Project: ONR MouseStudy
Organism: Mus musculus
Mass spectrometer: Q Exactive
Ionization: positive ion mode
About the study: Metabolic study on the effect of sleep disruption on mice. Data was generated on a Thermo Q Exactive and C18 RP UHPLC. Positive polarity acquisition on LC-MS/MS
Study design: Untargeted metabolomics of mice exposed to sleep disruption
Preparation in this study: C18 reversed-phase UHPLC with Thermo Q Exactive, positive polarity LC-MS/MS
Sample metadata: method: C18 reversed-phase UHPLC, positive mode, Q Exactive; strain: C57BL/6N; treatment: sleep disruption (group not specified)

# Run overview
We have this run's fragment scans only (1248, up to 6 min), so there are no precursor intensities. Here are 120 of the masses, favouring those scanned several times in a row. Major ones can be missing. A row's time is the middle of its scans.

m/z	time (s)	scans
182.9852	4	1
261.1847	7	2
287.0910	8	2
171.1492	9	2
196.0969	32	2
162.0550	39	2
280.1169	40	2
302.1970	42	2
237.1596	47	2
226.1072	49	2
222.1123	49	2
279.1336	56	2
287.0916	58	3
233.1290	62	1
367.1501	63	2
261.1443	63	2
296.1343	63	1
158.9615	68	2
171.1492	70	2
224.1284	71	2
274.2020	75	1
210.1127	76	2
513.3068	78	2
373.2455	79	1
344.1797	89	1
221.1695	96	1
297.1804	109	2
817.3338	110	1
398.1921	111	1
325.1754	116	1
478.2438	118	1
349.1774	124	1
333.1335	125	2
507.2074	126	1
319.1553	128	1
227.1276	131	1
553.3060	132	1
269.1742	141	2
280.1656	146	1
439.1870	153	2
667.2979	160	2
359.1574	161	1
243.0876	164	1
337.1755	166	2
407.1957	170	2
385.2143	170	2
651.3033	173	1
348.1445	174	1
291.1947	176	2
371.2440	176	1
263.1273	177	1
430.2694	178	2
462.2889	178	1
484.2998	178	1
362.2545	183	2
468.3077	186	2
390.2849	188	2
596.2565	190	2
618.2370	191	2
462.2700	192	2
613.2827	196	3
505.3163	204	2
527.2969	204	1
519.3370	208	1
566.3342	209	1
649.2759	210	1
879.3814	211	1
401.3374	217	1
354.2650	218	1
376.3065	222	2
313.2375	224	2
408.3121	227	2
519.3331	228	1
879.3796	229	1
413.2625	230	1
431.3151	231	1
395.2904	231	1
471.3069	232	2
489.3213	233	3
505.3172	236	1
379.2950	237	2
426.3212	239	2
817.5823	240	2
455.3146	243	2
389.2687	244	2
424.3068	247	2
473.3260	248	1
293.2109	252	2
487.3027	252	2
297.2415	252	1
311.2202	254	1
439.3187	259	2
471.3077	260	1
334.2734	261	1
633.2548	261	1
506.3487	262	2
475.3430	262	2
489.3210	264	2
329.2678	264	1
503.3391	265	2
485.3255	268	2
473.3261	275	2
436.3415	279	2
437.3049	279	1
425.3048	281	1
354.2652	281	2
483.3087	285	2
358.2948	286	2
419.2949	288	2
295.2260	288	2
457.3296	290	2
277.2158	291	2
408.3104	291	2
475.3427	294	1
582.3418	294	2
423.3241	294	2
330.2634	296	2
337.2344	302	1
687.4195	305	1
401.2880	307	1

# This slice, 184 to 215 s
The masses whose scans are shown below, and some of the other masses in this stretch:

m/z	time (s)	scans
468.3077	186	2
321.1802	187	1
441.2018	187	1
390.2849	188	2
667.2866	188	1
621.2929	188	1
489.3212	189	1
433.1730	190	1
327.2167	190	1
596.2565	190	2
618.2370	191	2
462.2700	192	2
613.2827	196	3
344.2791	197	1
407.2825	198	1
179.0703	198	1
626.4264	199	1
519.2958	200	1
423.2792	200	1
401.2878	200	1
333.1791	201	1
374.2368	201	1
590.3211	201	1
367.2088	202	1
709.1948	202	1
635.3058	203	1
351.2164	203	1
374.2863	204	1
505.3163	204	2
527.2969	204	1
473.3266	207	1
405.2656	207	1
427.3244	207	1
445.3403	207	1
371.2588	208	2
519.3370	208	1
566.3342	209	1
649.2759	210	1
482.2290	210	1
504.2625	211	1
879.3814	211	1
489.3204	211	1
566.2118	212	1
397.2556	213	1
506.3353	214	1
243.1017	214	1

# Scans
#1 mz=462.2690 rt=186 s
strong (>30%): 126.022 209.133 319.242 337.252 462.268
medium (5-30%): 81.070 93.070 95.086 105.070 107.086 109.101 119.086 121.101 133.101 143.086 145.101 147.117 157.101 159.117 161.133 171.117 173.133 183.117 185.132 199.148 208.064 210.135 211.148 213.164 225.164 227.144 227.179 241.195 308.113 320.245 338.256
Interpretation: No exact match. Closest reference: Taurodeoxycholic acid, CC(CCC(=O)NCCS(=O)(=O)O)C1CCC2C3CCC4CC(O)CCC4(C)C3CC(O)C12C ([M+H-2H2O]+ 464.2829), shifted by -2.0157 (-H2). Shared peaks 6, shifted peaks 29. That gives C26H40NO4S+. The formula is firmer than the structure.
Peak formulas, by exact mass: 462.268: C26H40NO4S+ (precursor); 337.252: C24H33O+; 319.242: C24H31+; 241.195: C18H25+; 227.179: C17H23+; 227.144: C16H19O+; 225.164: C17H21+; 213.164: C16H21+; 211.148: C16H19+; 209.133: C16H17+; 208.064: C7H14NO4S+; 199.148: C15H19+; 185.132: C14H17+; 183.117: C14H15+; 173.133: C13H17+; 171.117: C13H15+; 161.133: C12H17+; 159.117: C12H15+; 157.101: C12H13+; 147.117: C11H15+; 145.101: C11H13+; 143.086: C11H11+; 133.101: C10H13+; 126.022: C2H8NO3S+; 121.101: C9H13+; 119.086: C9H11+; 109.101: C8H13+; 107.086: C8H11+; 105.070: C8H9+

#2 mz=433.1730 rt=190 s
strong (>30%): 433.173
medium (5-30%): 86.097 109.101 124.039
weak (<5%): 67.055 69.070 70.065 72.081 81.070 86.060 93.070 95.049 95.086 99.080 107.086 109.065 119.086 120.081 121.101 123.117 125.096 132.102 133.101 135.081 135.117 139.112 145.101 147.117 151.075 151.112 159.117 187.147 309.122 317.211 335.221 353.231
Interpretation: Ion C23H26N2NaO5+, likely [M+Na]+ of C23H26N2O5; structure open. This ion alone may not settle the call. Estimated probability 0.90.
Peak formulas, by exact mass: 433.173: C23H26N2NaO5+ (precursor); 187.147: C14H19+; 159.117: C12H15+; 151.112: C10H15O+; 151.075: C9H11O2+; 147.117: C11H15+; 145.101: C11H13+; 139.112: C9H15O+; 135.117: C10H15+; 135.081: C9H11O+; 133.101: C10H13+; 132.102: C6H14NO2+; 125.096: C8H13O+; 124.039: C6H6NO2+; 123.117: C9H15+; 121.101: C9H13+; 120.081: C8H10N+; 119.086: C9H11+; 109.101: C8H13+; 109.065: C7H9O+; 107.086: C8H11+; 99.080: C6H11O+; 95.086: C7H11+; 95.049: C6H7O+; 93.070: C7H9+; 86.097: C5H12N+; 86.060: C4H8NO+; 81.070: C6H9+; 72.081: C4H10N+; 70.065: C4H8N+; 69.070: C5H9+; 67.055: C5H7+

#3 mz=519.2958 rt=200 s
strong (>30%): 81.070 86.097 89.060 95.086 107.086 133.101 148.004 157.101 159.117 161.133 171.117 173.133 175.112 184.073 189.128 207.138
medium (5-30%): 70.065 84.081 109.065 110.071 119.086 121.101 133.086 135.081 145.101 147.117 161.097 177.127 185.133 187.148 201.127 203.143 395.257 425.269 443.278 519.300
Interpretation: By mass alone: 173.133 C13H17+, 171.117 C13H15+, 161.133 C12H17+, 159.117 C12H15+, 157.101 C12H13+, 147.117 C11H15+, 145.101 C11H13+, 133.101 C10H13+, 121.101 C9H13+, 119.086 C9H11+, 107.086 C8H11+, 95.086 C7H11+, 89.060 C4H9O2+, 86.097 C5H12N+, 84.081 C5H10N+, 81.070 C6H9+, 70.065 C4H8N+.

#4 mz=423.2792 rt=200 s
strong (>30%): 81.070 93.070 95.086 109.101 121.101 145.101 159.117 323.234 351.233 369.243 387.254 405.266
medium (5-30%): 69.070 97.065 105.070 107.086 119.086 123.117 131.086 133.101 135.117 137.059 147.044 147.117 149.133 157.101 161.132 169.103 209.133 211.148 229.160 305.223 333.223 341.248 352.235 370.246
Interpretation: By mass alone: 161.132 C12H17+, 159.117 C12H15+, 157.101 C12H13+, 149.133 C11H17+, 147.117 C11H15+, 145.101 C11H13+, 135.117 C10H15+, 133.101 C10H13+, 131.086 C10H11+, 123.117 C9H15+, 121.101 C9H13+, 119.086 C9H11+, 109.101 C8H13+, 107.086 C8H11+, 105.070 C8H9+, 95.086 C7H11+, 93.070 C7H9+, 81.070 C6H9+, 69.070 C5H9+.

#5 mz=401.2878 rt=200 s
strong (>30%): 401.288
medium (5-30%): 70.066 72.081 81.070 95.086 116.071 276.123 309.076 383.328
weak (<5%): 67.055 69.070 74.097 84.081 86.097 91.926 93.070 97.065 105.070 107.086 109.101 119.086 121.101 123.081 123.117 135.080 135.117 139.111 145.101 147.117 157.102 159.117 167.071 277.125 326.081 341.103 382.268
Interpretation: By mass alone: 159.117 C12H15+, 157.102 C12H13+, 147.117 C11H15+, 145.101 C11H13+, 135.117 C10H15+, 123.117 C9H15+, 121.101 C9H13+, 119.086 C9H11+, 116.071 C5H10NO2+, 109.101 C8H13+, 107.086 C8H11+, 105.070 C8H9+, 97.065 C6H9O+, 95.086 C7H11+, 93.070 C7H9+, 86.097 C5H12N+, 84.081 C5H10N+, 81.070 C6H9+, 74.097 C4H12N+, 72.081 C4H10N+, 70.066 C4H8N+, 69.070 C5H9+, 67.055 C5H7+.

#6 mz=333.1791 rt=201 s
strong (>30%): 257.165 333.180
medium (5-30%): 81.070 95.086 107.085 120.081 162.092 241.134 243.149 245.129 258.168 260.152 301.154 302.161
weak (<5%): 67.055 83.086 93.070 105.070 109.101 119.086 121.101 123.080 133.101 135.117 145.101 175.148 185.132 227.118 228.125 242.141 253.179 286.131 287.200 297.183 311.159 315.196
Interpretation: Best ion formula, uncertain: C18H25N2O4+. A better scan would help confirm this. Estimated probability 0.73.
Peak formulas, by exact mass: 333.180: C18H25N2O4+ (precursor); 302.161: C17H22N2O3+•; 301.154: C17H21N2O3+ (loss of CH4O); 257.165: C16H21N2O+ (loss of C2H4O3); 245.129: C14H17N2O2+ (loss of C4H8O2); 243.149: C15H19N2O+ (loss of C3H6O3); 241.134: C15H17N2O+ (loss of C3H8O3); 162.092: C10H12NO+; 121.101: C9H13+; 120.081: C8H10N+; 109.101: C8H13+; 107.085: C8H11+; 105.070: C8H9+; 95.086: C7H11+; 81.070: C6H9+

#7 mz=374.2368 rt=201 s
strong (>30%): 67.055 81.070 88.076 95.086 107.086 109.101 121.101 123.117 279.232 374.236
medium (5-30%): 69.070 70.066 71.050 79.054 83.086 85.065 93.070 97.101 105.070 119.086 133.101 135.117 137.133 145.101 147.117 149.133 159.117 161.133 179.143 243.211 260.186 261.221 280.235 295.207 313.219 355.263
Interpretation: Ranked ion formulas (unconfirmed): C19H36NO4S+ 0.42. By mass alone: 161.133 C12H17+, 159.117 C12H15+, 149.133 C11H17+, 147.117 C11H15+, 145.101 C11H13+, 137.133 C10H17+, 135.117 C10H15+, 133.101 C10H13+, 123.117 C9H15+, 121.101 C9H13+, 119.086 C9H11+, 109.101 C8H13+, 107.086 C8H11+, 105.070 C8H9+, 97.101 C7H13+, 95.086 C7H11+, 93.070 C7H9+, 88.076 C4H10NO+, 83.086 C6H11+, 81.070 C6H9+, 79.054 C6H7+, 71.050 C4H7O+, 70.066 C4H8N+, 69.070 C5H9+, 67.055 C5H7+.

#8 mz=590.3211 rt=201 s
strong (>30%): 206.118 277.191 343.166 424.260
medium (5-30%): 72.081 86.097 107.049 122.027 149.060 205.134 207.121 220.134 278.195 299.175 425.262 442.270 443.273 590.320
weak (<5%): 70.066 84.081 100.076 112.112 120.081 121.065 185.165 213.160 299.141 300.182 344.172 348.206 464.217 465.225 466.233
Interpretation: Best ion formula, uncertain: C30H50NNaO7P+. The call may need more than this one scan. Estimated probability 0.51.
Peak formulas, by exact mass: 590.320: C30H50NNaO7P+ (precursor); 299.175: C14H29NaO3P+; 220.134: C13H18NO2+; 206.118: C12H16NO2+; 149.060: C9H9O2+; 120.081: C8H10N+; 107.049: C7H7O+; 86.097: C5H12N+; 72.081: C4H10N+

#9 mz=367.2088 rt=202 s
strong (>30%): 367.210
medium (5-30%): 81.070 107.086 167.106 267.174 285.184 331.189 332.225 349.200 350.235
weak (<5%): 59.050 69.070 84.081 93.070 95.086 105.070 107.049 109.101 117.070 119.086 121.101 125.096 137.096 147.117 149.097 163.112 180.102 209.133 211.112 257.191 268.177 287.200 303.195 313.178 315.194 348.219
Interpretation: Losses from the precursor: H2O to 349.200, 2 H2O to 331.189, 3 H2O to 313.178, CH2O2 + H2O to 303.195. By mass alone: 149.097 C10H13O+, 147.117 C11H15+, 121.101 C9H13+, 119.086 C9H11+, 117.070 C9H9+, 109.101 C8H13+, 107.086 C8H11+, 105.070 C8H9+, 95.086 C7H11+, 93.070 C7H9+, 84.081 C5H10N+, 81.070 C6H9+, 69.070 C5H9+, 59.050 C3H7O+.

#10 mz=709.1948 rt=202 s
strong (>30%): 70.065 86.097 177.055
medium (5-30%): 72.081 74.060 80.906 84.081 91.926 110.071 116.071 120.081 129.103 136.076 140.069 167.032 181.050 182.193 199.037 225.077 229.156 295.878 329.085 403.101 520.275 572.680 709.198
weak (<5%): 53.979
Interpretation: By mass alone: 129.103 C6H13N2O+, 120.081 C8H10N+, 116.071 C5H10NO2+, 86.097 C5H12N+, 84.081 C5H10N+, 74.060 C3H8NO+, 72.081 C4H10N+, 70.065 C4H8N+.

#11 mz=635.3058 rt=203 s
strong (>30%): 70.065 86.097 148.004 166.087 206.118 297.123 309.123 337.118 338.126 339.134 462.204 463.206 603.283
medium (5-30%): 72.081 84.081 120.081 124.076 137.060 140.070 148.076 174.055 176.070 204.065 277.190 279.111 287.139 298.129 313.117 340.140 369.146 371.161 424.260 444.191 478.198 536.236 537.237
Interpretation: Ion C34H43N4O8+, likely [M+H]+ of C34H42N4O8; structure open. Estimated probability 0.90. Likely class: Tetrapyrroles and derivatives.
Peak formulas, by exact mass: 603.283: C33H39N4O7+ (loss of CH4O); 478.198: C26H28N3O6+; 462.204: C26H28N3O5+; 444.191: C26H26N3O4+; 424.260: C25H34N3O3+; 371.161: C20H23N2O5+; 369.146: C20H21N2O5+; 339.134: C19H19N2O4+; 338.126: C19H18N2O4+•; 337.118: C19H17N2O4+; 313.117: C17H17N2O4+; 309.123: C18H17N2O3+; 298.129: C14H20NO6+; 297.123: C17H17N2O3+; 287.139: C16H19N2O3+; 279.111: C17H15N2O2+; 277.190: C16H25N2O2+; 206.118: C12H16NO2+; 204.065: C11H10NO3+; 176.070: C10H10NO2+; 174.055: C10H8NO2+; 166.087: C9H12NO2+; 148.076: C9H10NO+; 140.070: C7H10NO2+; 137.060: C8H9O2+; 124.076: C7H10NO+; 120.081: C8H10N+; 86.097: C5H12N+; 84.081: C5H10N+; 72.081: C4H10N+; 70.065: C4H8N+
Ranked candidates for C34H42N4O8 [M+H]+: 12% CCC1=C(C)C(Cc2[nH]c(C3c4[nH]c(CC5NC(=O)C(C)=C5CCO)c(C)c4C(=O)C3C(=O)OC)c(CCC(=O)O)c2C)NC1=O (in silico); 88% not listed

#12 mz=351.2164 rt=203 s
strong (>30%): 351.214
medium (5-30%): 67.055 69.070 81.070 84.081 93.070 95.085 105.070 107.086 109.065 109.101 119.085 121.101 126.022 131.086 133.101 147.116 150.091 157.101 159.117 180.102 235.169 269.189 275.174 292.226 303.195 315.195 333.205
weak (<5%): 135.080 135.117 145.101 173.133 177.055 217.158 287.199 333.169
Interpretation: Losses from the precursor: H2O to 333.205, 2 H2O to 315.195, CH2O2 + H2O to 287.199. By mass alone: 173.133 C13H17+, 159.117 C12H15+, 157.101 C12H13+, 147.116 C11H15+, 145.101 C11H13+, 135.117 C10H15+, 133.101 C10H13+, 131.086 C10H11+, 121.101 C9H13+, 119.085 C9H11+, 109.101 C8H13+, 107.086 C8H11+, 105.070 C8H9+, 95.085 C7H11+, 93.070 C7H9+, 84.081 C5H10N+, 81.070 C6H9+, 69.070 C5H9+, 67.055 C5H7+.

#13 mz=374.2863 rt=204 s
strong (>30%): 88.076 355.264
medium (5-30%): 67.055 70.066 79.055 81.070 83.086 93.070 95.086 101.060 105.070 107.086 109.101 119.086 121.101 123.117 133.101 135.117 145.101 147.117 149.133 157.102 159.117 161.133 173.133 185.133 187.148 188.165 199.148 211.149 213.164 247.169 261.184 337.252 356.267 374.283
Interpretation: By mass alone: 173.133 C13H17+, 161.133 C12H17+, 159.117 C12H15+, 157.102 C12H13+, 149.133 C11H17+, 147.117 C11H15+, 145.101 C11H13+, 135.117 C10H15+, 133.101 C10H13+, 123.117 C9H15+, 121.101 C9H13+, 119.086 C9H11+, 109.101 C8H13+, 107.086 C8H11+, 105.070 C8H9+, 95.086 C7H11+, 93.070 C7H9+, 88.076 C4H10NO+, 83.086 C6H11+, 81.070 C6H9+, 79.055 C6H7+, 70.066 C4H8N+, 67.055 C5H7+.

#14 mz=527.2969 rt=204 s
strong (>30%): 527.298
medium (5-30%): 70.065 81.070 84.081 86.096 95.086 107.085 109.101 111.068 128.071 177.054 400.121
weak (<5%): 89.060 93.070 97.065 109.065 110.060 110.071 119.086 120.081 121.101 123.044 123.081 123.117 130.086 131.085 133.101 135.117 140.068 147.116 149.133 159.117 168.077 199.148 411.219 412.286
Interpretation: By mass alone: 159.117 C12H15+, 149.133 C11H17+, 147.116 C11H15+, 135.117 C10H15+, 133.101 C10H13+, 131.085 C10H11+, 123.117 C9H15+, 123.081 C8H11O+, 121.101 C9H13+, 120.081 C8H10N+, 119.086 C9H11+, 109.101 C8H13+, 107.085 C8H11+, 95.086 C7H11+, 93.070 C7H9+, 89.060 C4H9O2+, 86.096 C5H12N+, 84.081 C5H10N+, 81.070 C6H9+, 70.065 C4H8N+.

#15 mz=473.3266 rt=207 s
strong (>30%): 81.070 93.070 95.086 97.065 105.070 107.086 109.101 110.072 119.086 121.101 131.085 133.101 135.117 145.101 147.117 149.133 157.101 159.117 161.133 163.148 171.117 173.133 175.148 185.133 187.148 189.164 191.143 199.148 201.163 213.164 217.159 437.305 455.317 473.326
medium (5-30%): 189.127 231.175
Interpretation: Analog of ilexgeninA (CC1CCC2(C(=O)O)CCC3(C)C(=CCC4C5(C)CCC(O)C(C)(C(=O)O)C5CCC43C)C2C1(C)O); mass difference -30.0106, -CH2O. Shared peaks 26, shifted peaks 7. Formula C29H44O5, [M+H]+. Treat the relationship as a lead only.
Peak formulas, by exact mass: 473.326: C29H45O5+ (precursor); 455.317: C29H43O4+ (loss of H2O); 437.305: C29H41O3+ (loss of 2 H2O); 217.159: C15H21O+; 213.164: C16H21+; 201.163: C15H21+; 199.148: C15H19+; 191.143: C13H19O+; 189.164: C14H21+; 189.127: C13H17O+; 187.148: C14H19+; 185.133: C14H17+; 175.148: C13H19+; 173.133: C13H17+; 171.117: C13H15+; 163.148: C12H19+; 161.133: C12H17+; 159.117: C12H15+; 157.101: C12H13+; 149.133: C11H17+; 147.117: C11H15+; 145.101: C11H13+; 135.117: C10H15+; 133.101: C10H13+; 131.085: C10H11+; 121.101: C9H13+; 119.086: C9H11+; 109.101: C8H13+; 107.086: C8H11+; 105.070: C8H9+; 95.086: C7H11+; 93.070: C7H9+; 81.070: C6H9+

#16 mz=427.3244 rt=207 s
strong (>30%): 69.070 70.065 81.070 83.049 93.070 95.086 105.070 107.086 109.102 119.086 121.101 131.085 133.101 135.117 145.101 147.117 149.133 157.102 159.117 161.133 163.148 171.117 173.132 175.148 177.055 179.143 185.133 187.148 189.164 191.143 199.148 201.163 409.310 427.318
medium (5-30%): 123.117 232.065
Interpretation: Best ion formula, uncertain: C24H44NO5+. The selected precursor is its M+1 isotope peak. Estimated probability 0.64.

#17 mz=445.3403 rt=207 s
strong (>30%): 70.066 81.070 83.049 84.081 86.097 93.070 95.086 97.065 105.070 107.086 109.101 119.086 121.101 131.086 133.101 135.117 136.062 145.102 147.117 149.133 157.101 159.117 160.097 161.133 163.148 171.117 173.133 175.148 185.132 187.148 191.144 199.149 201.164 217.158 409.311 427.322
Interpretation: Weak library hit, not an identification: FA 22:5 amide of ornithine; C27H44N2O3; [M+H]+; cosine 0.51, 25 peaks. Ranked ion formulas (unconfirmed): C27H45N2O3+ 0.26. By mass alone: 173.133 C13H17+, 171.117 C13H15+, 163.148 C12H19+, 161.133 C12H17+, 159.117 C12H15+, 157.101 C12H13+, 149.133 C11H17+, 147.117 C11H15+, 145.102 C11H13+, 135.117 C10H15+, 133.101 C10H13+, 131.086 C10H11+, 121.101 C9H13+, 119.086 C9H11+, 109.101 C8H13+, 107.086 C8H11+, 105.070 C8H9+, 97.065 C6H9O+, 95.086 C7H11+, 93.070 C7H9+, 86.097 C5H12N+, 84.081 C5H10N+, 81.070 C6H9+, 70.066 C4H8N+.

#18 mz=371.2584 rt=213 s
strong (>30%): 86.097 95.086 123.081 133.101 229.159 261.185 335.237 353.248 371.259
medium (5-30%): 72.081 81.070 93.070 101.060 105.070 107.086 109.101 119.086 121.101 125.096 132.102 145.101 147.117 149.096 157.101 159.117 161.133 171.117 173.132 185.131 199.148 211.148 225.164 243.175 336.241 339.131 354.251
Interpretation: Losses from the precursor: H2O to 353.248, 2 H2O to 335.237. By mass alone: 173.132 C13H17+, 171.117 C13H15+, 161.133 C12H17+, 159.117 C12H15+, 157.101 C12H13+, 149.096 C10H13O+, 147.117 C11H15+, 145.101 C11H13+, 133.101 C10H13+, 121.101 C9H13+, 119.086 C9H11+, 109.101 C8H13+, 107.086 C8H11+, 105.070 C8H9+, 101.060 C5H9O2+, 95.086 C7H11+, 93.070 C7H9+, 86.097 C5H12N+, 81.070 C6H9+, 72.081 C4H10N+.

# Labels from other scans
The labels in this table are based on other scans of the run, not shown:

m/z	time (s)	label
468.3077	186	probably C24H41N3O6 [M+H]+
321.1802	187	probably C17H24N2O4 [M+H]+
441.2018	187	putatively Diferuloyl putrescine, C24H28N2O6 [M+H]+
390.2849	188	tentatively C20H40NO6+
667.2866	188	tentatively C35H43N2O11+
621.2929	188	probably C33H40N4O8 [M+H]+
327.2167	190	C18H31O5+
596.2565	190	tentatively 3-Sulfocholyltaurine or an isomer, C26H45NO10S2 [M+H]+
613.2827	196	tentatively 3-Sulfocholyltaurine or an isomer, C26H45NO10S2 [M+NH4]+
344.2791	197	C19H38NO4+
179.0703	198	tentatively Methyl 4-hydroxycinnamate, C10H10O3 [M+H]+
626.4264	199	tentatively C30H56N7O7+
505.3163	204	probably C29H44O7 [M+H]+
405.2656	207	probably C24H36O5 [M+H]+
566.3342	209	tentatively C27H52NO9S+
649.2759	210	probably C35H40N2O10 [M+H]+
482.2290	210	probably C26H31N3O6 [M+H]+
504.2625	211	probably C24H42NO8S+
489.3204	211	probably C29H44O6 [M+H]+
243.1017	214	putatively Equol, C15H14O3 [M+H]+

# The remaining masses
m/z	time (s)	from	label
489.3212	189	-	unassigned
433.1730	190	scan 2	probably C23H26N2O5 [M+Na]+
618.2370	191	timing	probably [M+Na]+ of the molecule that gives 596.2565 (tentatively 3-Sulfocholyltaurine or an isomer)
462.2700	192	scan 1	C26H40NO4S+
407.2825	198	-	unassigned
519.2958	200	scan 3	unassigned
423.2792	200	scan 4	unassigned
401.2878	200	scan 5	unassigned
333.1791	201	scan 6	tentatively C18H25N2O4+
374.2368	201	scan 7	unassigned
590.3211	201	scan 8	tentatively C30H50NNaO7P+
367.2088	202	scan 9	unassigned
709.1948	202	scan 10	unassigned
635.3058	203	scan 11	probably C34H42N4O8 [M+H]+
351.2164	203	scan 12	unassigned
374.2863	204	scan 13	unassigned
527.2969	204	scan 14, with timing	probably [M+Na]+ of the molecule that gives 505.3163 (C29H44O7)
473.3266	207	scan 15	probably C29H44O5 [M+H]+
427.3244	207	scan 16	perhaps an isotope peak of C24H44NO5+
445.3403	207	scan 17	unassigned
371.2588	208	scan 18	unassigned
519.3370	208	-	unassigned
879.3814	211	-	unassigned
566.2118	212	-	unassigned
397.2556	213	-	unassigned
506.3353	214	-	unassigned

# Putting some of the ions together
- At 190 s, 2 masses probably come from one molecule, tentatively 3-Sulfocholyltaurine or an isomer (C26H45NO10S2): 596.2565 [M+H]+ and 618.2370 [M+Na]+.
- At 204 s, 2 masses probably come from one molecule, C29H44O7: 505.3163 [M+H]+ and 527.2969 [M+Na]+.